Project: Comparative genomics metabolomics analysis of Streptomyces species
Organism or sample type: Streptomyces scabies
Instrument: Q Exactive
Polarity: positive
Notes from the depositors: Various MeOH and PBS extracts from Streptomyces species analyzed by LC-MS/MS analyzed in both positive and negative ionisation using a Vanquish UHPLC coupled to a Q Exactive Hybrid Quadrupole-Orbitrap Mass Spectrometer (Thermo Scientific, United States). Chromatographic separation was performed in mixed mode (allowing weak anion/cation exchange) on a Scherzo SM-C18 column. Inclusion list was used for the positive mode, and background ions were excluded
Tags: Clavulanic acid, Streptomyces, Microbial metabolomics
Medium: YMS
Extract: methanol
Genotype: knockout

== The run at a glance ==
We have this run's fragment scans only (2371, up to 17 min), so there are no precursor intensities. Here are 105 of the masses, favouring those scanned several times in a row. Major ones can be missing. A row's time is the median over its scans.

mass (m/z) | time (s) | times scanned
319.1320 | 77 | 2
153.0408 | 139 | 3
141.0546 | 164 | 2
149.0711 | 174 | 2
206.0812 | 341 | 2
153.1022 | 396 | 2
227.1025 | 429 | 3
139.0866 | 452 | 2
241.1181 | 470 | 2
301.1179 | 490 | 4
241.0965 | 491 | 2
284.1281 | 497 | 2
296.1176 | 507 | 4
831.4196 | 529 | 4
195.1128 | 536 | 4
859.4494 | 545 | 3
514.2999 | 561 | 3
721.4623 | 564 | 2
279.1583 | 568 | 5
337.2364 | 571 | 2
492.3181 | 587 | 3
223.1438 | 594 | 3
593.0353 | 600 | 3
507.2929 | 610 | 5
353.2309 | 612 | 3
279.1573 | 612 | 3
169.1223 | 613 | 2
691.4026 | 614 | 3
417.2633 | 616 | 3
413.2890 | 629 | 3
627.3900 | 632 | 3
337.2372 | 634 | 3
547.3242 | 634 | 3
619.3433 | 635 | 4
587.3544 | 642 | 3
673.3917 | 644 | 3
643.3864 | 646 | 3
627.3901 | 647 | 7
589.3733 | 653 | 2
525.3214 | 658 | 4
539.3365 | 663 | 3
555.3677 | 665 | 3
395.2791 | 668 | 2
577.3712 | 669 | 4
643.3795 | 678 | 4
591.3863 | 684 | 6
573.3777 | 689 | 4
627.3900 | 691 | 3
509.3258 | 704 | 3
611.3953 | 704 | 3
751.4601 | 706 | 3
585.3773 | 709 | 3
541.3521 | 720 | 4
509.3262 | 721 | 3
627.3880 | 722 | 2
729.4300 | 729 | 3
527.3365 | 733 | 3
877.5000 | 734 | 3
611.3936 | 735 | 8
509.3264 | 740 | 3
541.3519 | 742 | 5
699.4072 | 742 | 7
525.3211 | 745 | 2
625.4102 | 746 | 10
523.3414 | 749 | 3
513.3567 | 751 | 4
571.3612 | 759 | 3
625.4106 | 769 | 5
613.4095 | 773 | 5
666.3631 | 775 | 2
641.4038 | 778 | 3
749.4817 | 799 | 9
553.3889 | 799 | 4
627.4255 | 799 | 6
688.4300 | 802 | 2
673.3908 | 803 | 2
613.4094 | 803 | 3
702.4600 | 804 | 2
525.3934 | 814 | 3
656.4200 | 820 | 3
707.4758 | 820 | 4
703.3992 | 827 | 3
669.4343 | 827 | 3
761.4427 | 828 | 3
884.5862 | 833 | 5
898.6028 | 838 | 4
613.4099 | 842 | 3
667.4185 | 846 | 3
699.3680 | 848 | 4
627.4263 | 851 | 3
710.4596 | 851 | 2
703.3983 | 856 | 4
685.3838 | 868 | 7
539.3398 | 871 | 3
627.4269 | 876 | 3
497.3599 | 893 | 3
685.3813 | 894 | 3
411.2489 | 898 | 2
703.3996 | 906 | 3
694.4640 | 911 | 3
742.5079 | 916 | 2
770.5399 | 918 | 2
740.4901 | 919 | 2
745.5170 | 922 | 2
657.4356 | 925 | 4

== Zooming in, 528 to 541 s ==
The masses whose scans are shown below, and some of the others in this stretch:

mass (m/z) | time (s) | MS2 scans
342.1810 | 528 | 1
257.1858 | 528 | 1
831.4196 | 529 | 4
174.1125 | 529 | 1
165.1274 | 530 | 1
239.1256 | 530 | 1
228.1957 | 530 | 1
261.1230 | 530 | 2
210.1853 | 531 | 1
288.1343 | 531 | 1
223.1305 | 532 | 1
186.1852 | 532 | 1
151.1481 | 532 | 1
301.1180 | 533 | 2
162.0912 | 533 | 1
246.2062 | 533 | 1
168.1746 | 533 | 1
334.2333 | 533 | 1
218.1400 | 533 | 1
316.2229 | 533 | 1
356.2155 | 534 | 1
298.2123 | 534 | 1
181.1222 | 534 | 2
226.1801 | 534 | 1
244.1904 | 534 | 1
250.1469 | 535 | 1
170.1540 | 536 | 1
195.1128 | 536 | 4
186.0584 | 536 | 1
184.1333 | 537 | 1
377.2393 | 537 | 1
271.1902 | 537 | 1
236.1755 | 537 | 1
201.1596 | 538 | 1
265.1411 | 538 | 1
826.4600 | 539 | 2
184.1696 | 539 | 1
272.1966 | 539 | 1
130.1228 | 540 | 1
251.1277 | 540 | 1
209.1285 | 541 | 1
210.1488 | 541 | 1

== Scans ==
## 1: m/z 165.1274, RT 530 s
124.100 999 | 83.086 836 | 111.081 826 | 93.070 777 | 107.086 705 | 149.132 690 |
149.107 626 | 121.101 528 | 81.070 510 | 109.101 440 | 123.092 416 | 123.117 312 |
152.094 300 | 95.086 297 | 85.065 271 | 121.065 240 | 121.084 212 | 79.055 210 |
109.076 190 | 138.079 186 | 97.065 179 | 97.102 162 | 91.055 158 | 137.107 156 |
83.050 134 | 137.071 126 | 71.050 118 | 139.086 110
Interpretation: Ion formula C11H17O+; adduct and structure open.
Peak formulas, by exact mass: 123.117 C9H15+; 121.101 C9H13+; 121.065 C8H9O+; 111.081 C7H11O+; 109.101 C8H13+; 107.086 C8H11+; 97.102 C7H13+; 97.065 C6H9O+; 95.086 C7H11+; 93.070 C7H9+; 91.055 C7H7+; 85.065 C5H9O+; 83.086 C6H11+; 83.050 C5H7O+; 81.070 C6H9+; 79.055 C6H7+; 71.050 C4H7O+

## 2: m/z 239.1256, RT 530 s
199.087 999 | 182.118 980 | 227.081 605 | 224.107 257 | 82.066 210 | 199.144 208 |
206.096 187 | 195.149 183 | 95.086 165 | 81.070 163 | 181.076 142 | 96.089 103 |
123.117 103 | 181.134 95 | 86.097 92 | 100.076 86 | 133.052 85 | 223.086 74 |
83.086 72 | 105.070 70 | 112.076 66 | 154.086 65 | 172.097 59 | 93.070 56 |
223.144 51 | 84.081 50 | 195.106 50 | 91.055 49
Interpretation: Ion formula probably C11H20NaO4+. This spectrum alone may not be enough to confirm it. Some main peaks are unassigned, so the spectrum may be mixed.

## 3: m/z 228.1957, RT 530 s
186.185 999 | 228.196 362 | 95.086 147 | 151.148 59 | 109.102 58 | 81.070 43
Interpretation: Ion formula C13H26NO2+; adduct and structure open.
Peak formulas, by exact mass: 228.196 C13H26NO2+ (precursor); 186.185 C11H24NO+; 151.148 C11H19+; 109.102 C8H13+; 95.086 C7H11+; 81.070 C6H9+

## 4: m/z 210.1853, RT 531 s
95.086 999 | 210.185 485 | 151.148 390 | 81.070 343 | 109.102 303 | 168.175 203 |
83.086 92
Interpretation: Ion formula C13H24NO+; adduct and structure open.
Peak formulas, by exact mass: 210.185 C13H24NO+ (precursor); 168.175 C11H22N+; 151.148 C11H19+; 109.102 C8H13+; 95.086 C7H11+; 83.086 C6H11+; 81.070 C6H9+

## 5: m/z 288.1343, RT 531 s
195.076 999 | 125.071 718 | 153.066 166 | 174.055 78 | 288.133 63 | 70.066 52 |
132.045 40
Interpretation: Ion formula C15H18N3O3+; adduct and structure open.
Peak formulas, by exact mass: 288.133 C15H18N3O3+ (precursor); 195.076 C9H11N2O3+; 174.055 C10H8NO2+; 153.066 C7H9N2O2+; 132.045 C8H6NO+; 125.071 C6H9N2O+; 70.066 C4H8N+

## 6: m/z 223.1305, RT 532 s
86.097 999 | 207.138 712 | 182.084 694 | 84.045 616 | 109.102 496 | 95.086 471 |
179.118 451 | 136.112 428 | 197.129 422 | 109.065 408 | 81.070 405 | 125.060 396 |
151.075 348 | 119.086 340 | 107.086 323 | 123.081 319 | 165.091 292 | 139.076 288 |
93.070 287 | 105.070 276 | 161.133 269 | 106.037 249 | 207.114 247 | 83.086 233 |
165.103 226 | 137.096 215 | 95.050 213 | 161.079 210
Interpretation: Fragments with one fitting formula: 165.103 C9H13N2O+, 109.102 C8H13+, 95.086 C7H11+, 86.097 C5H12N+, 81.070 C6H9+.

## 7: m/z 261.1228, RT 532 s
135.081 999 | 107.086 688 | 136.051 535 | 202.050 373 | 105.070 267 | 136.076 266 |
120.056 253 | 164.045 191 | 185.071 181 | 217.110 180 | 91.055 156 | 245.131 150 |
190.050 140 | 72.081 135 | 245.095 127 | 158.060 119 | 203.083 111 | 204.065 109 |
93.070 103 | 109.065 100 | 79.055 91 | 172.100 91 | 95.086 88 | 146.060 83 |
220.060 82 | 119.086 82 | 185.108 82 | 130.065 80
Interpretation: Tentatively cyclo(tyrosyl-prolyl), O=C1NC(Cc2ccc(O)cc2)C(=O)N2CCCC12 or a related isomer (C14H16N2O3, [M+H]+). A better scan would help confirm this.
Peak formulas, by exact mass: 217.110 C13H15NO2+•; 204.065 C11H10NO3+; 203.083 C11H11N2O2+; 202.050 C11H8NO3+; 190.050 C10H8NO3+; 185.108 C12H13N2+; 185.071 C11H9N2O+; 158.060 C10H8NO+; 146.060 C9H8NO+; 136.076 C8H10NO+; 135.081 C9H11O+; 130.065 C9H8N+; 119.086 C9H11+; 109.065 C7H9O+; 107.086 C8H11+; 105.070 C8H9+; 95.086 C7H11+; 93.070 C7H9+; 91.055 C7H7+; 79.055 C6H7+; 72.081 C4H10N+

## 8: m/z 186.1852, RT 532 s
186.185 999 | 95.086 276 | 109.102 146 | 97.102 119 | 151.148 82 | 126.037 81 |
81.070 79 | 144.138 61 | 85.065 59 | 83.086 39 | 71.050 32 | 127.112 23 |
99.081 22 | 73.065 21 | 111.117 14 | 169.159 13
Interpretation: Ion formula C11H24NO+; adduct and structure open.
Peak formulas, by exact mass: 186.185 C11H24NO+ (precursor); 169.159 C11H21O+; 151.148 C11H19+; 144.138 C8H18NO+; 127.112 C8H15O+; 111.117 C8H15+; 109.102 C8H13+; 99.081 C6H11O+; 97.102 C7H13+; 95.086 C7H11+; 85.065 C5H9O+; 83.086 C6H11+; 81.070 C6H9+; 73.065 C4H9O+; 71.050 C4H7O+

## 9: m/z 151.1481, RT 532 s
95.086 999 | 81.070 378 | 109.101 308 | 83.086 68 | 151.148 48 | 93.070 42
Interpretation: Ion formula C11H19+; adduct and structure open.
Peak formulas, by exact mass: 151.148 C11H19+ (precursor); 109.101 C8H13+; 95.086 C7H11+; 93.070 C7H9+; 83.086 C6H11+; 81.070 C6H9+

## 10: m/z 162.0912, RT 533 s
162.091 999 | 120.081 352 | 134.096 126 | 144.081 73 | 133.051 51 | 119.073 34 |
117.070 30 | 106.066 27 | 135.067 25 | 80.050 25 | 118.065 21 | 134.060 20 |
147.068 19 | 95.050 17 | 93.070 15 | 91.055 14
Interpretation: Ion formula C10H12NO+; adduct and structure open.
Peak formulas, by exact mass: 162.091 C10H12NO+ (precursor); 144.081 C10H10N+; 134.096 C9H12N+; 134.060 C8H8NO+; 120.081 C8H10N+; 118.065 C8H8N+; 117.070 C9H9+; 106.066 C7H8N+; 95.050 C6H7O+; 93.070 C7H9+; 91.055 C7H7+; 80.050 C5H6N+

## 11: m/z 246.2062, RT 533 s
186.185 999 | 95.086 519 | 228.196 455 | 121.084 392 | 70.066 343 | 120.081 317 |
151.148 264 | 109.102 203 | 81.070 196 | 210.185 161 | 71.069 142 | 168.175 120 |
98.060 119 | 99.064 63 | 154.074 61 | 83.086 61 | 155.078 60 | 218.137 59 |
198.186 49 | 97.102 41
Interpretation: Probably Cer 13:0;O2, C13H27NO3, as [M+H]+.
Peak formulas, by exact mass: 228.196 C13H26NO2+; 210.185 C13H24NO+; 198.186 C12H24NO+; 186.185 C11H24NO+; 168.175 C11H22N+; 151.148 C11H19+; 120.081 C8H10N+; 109.102 C8H13+; 98.060 C5H8NO+; 97.102 C7H13+; 95.086 C7H11+; 83.086 C6H11+; 81.070 C6H9+; 70.066 C4H8N+

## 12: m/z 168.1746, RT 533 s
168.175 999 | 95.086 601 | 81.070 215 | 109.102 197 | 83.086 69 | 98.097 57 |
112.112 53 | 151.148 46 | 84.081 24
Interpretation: Ion formula C11H22N+; adduct and structure open.
Peak formulas, by exact mass: 168.175 C11H22N+ (precursor); 151.148 C11H19+; 112.112 C7H14N+; 109.102 C8H13+; 98.097 C6H12N+; 95.086 C7H11+; 84.081 C5H10N+; 83.086 C6H11+; 81.070 C6H9+

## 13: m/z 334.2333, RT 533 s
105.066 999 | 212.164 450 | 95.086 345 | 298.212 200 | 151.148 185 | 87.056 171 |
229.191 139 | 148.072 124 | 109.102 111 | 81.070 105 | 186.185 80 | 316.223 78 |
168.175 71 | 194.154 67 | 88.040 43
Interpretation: C15H32N3O5+ fits the precursor's mass; [M+H]+ of C15H31N3O5. Structure not assigned.
Peak formulas, by exact mass: 298.212 C15H28N3O3+; 229.191 C12H25N2O2+; 212.164 C12H22NO2+; 194.154 C12H20NO+; 186.185 C11H24NO+; 168.175 C11H22N+; 151.148 C11H19+; 148.072 C4H10N3O3+; 109.102 C8H13+; 105.066 C3H9N2O2+; 95.086 C7H11+; 88.040 C3H6NO2+; 87.056 C3H7N2O+; 81.070 C6H9+

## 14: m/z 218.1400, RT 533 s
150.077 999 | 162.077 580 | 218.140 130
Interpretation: Ion formula C11H16N5+; adduct and structure open.
Peak formulas, by exact mass: 218.140 C11H16N5+ (precursor); 162.077 C7H8N5+; 150.077 C6H8N5+

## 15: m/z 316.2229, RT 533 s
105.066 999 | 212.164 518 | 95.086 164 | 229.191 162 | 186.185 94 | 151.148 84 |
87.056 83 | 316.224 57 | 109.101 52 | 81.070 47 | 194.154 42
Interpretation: Appears at about the same time as scan 13, and together they fit one molecule, C15H31N3O5, as [M+H]+ there and [M+H-H2O]+ here. The ion is then C15H30N3O4+.
Peak formulas, by exact mass: 316.224 C15H30N3O4+ (precursor); 229.191 C12H25N2O2+; 212.164 C12H22NO2+; 194.154 C12H20NO+; 186.185 C11H24NO+; 151.148 C11H19+; 109.101 C8H13+; 105.066 C3H9N2O2+; 95.086 C7H11+; 87.056 C3H7N2O+; 81.070 C6H9+

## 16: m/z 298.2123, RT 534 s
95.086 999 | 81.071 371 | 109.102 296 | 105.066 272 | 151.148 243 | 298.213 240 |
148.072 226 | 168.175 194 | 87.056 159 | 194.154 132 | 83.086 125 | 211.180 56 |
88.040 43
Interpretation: Comes out with scan 13, and together they fit one molecule, C15H31N3O5, as [M+H]+ there and [M+H-2H2O]+ here. That would make the ion C15H28N3O3+.
Peak formulas, by exact mass: 298.213 C15H28N3O3+ (precursor); 211.180 C12H23N2O+; 194.154 C12H20NO+; 168.175 C11H22N+; 151.148 C11H19+; 148.072 C4H10N3O3+; 109.102 C8H13+; 105.066 C3H9N2O2+; 95.086 C7H11+; 88.040 C3H6NO2+; 87.056 C3H7N2O+; 83.086 C6H11+; 81.071 C6H9+

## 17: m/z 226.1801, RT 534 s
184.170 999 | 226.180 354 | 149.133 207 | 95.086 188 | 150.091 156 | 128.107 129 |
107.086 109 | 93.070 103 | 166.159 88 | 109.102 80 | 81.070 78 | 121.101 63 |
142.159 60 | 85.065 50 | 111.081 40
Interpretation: Ion formula C13H24NO2+; adduct and structure open.
Peak formulas, by exact mass: 226.180 C13H24NO2+ (precursor); 184.170 C11H22NO+; 166.159 C11H20N+; 149.133 C11H17+; 142.159 C9H20N+; 128.107 C7H14NO+; 121.101 C9H13+; 111.081 C7H11O+; 109.102 C8H13+; 107.086 C8H11+; 95.086 C7H11+; 93.070 C7H9+; 85.065 C5H9O+; 81.070 C6H9+

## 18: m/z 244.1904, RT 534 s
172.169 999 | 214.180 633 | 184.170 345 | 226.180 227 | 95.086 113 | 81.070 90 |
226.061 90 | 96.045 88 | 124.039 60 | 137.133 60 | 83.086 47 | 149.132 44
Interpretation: Ion C13H26NO3+, likely [M+H]+ of C13H25NO3; structure open.
Peak formulas, by exact mass: 226.180 C13H24NO2+; 214.180 C12H24NO2+; 184.170 C11H22NO+; 172.169 C10H22NO+; 149.132 C11H17+; 137.133 C10H17+; 96.045 C5H6NO+; 95.086 C7H11+; 83.086 C6H11+; 81.070 C6H9+

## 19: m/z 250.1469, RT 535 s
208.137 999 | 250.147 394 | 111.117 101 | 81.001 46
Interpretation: Neutral losses: C2H2O to 208.137. Candidate ion formulas, none certain: C11H24NO3S+, score 0.65. The first would be C11H23NO3S as [M+H]+. If C11H24NO3S+: fragments: 208.137 C9H22NO2S+, 111.117 C8H15+, 81.001 CH5O2S+.

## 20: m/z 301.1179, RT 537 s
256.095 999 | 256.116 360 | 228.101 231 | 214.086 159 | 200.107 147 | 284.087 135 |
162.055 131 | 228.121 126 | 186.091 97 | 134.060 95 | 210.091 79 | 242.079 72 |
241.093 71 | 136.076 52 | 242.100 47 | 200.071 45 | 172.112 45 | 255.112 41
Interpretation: Ion formula probably C16H17N2O4+. A better scan would help confirm this.

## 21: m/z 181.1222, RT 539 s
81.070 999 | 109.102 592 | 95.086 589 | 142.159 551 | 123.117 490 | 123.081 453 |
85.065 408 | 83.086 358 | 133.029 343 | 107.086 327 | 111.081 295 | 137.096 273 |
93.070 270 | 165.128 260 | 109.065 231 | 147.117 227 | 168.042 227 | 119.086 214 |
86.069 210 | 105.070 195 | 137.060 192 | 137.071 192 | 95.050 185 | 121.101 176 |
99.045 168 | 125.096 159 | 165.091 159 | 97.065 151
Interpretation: Neutral losses: C2H4O2 to 121.101. Fragments with one fitting formula: 165.128 C11H17O+, 165.091 C10H13O2+, 147.117 C11H15+, 137.096 C9H13O+, 137.071 C7H9N2O+, 137.060 C8H9O2+, 125.096 C8H13O+, 123.117 C9H15+, 123.081 C8H11O+, 121.101 C9H13+, 119.086 C9H11+, 111.081 C7H11O+, 109.102 C8H13+, 109.065 C7H9O+, 107.086 C8H11+, 105.070 C8H9+, 99.045 C5H7O2+, 97.065 C6H9O+, 95.086 C7H11+, 95.050 C6H7O+, 93.070 C7H9+, 85.065 C5H9O+, 83.086 C6H11+, 81.070 C6H9+.

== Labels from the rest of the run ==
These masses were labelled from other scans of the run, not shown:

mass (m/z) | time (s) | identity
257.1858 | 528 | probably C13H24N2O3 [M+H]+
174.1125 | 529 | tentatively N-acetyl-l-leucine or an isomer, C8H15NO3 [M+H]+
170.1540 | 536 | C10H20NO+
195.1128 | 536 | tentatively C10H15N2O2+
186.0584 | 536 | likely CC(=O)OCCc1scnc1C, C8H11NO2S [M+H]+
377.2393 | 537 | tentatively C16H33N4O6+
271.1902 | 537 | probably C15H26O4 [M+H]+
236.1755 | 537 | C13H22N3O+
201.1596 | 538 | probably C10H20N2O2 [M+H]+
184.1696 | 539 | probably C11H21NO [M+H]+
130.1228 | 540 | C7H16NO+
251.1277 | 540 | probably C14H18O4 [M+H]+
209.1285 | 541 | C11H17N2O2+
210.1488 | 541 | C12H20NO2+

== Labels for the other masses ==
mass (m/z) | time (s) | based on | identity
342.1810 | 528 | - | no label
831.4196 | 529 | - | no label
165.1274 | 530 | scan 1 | C11H17O+
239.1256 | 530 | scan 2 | tentatively C11H20NaO4+ (the spectrum may be mixed)
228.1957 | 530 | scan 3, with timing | probably [M+H-H2O]+ of the molecule that gives 246.2062 (likely Cer 13:0;O2)
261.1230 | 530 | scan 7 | tentatively cyclo(tyrosyl-prolyl) or an isomer, C14H16N2O3 [M+H]+
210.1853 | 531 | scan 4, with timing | probably [M+H-2H2O]+ of the molecule that gives 246.2062 (likely Cer 13:0;O2)
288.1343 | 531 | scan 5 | C15H18N3O3+
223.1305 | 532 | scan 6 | no label
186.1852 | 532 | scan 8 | C11H24NO+
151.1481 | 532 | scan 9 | C11H19+
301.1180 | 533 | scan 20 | tentatively C16H17N2O4+
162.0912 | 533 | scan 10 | C10H12NO+
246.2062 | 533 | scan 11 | likely Cer 13:0;O2, C13H27NO3 [M+H]+
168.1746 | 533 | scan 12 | C11H22N+
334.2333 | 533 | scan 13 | probably C15H31N3O5 [M+H]+
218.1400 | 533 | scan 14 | C11H16N5+
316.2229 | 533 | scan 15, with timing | probably [M+H-H2O]+ of the molecule that gives 334.2333 (C15H31N3O5)
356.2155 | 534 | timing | probably [M+Na]+ of the molecule that gives 334.2333 (C15H31N3O5)
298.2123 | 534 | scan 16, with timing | probably [M+H-2H2O]+ of the molecule that gives 334.2333 (C15H31N3O5)
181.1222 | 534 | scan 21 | no label
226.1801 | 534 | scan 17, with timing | probably [M+H-H2O]+ of the molecule that gives 244.1904 (C13H25NO3)
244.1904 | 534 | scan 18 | probably C13H25NO3 [M+H]+
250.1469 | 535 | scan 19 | no label
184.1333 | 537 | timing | probably [M+H-NH3]+ of the molecule that gives 201.1596 (C10H20N2O2)
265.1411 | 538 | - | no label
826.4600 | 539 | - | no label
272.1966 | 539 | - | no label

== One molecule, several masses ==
- At 533 s, 3 masses probably come from one molecule, likely Cer 13:0;O2 (C13H27NO3): 246.2062 [M+H]+, 228.1957 [M+H-H2O]+ and 210.1853 [M+H-2H2O]+.
- At 533 s, 4 masses probably come from one molecule, C15H31N3O5: 334.2333 [M+H]+, 356.2155 [M+Na]+, 316.2229 [M+H-H2O]+ and 298.2123 [M+H-2H2O]+.
- At 534 s, 2 masses probably come from one molecule, C13H25NO3: 244.1904 [M+H]+ and 226.1801 [M+H-H2O]+.
- At 538 s, 2 masses probably come from one molecule, C10H20N2O2: 201.1596 [M+H]+ and 184.1333 [M+H-NH3]+.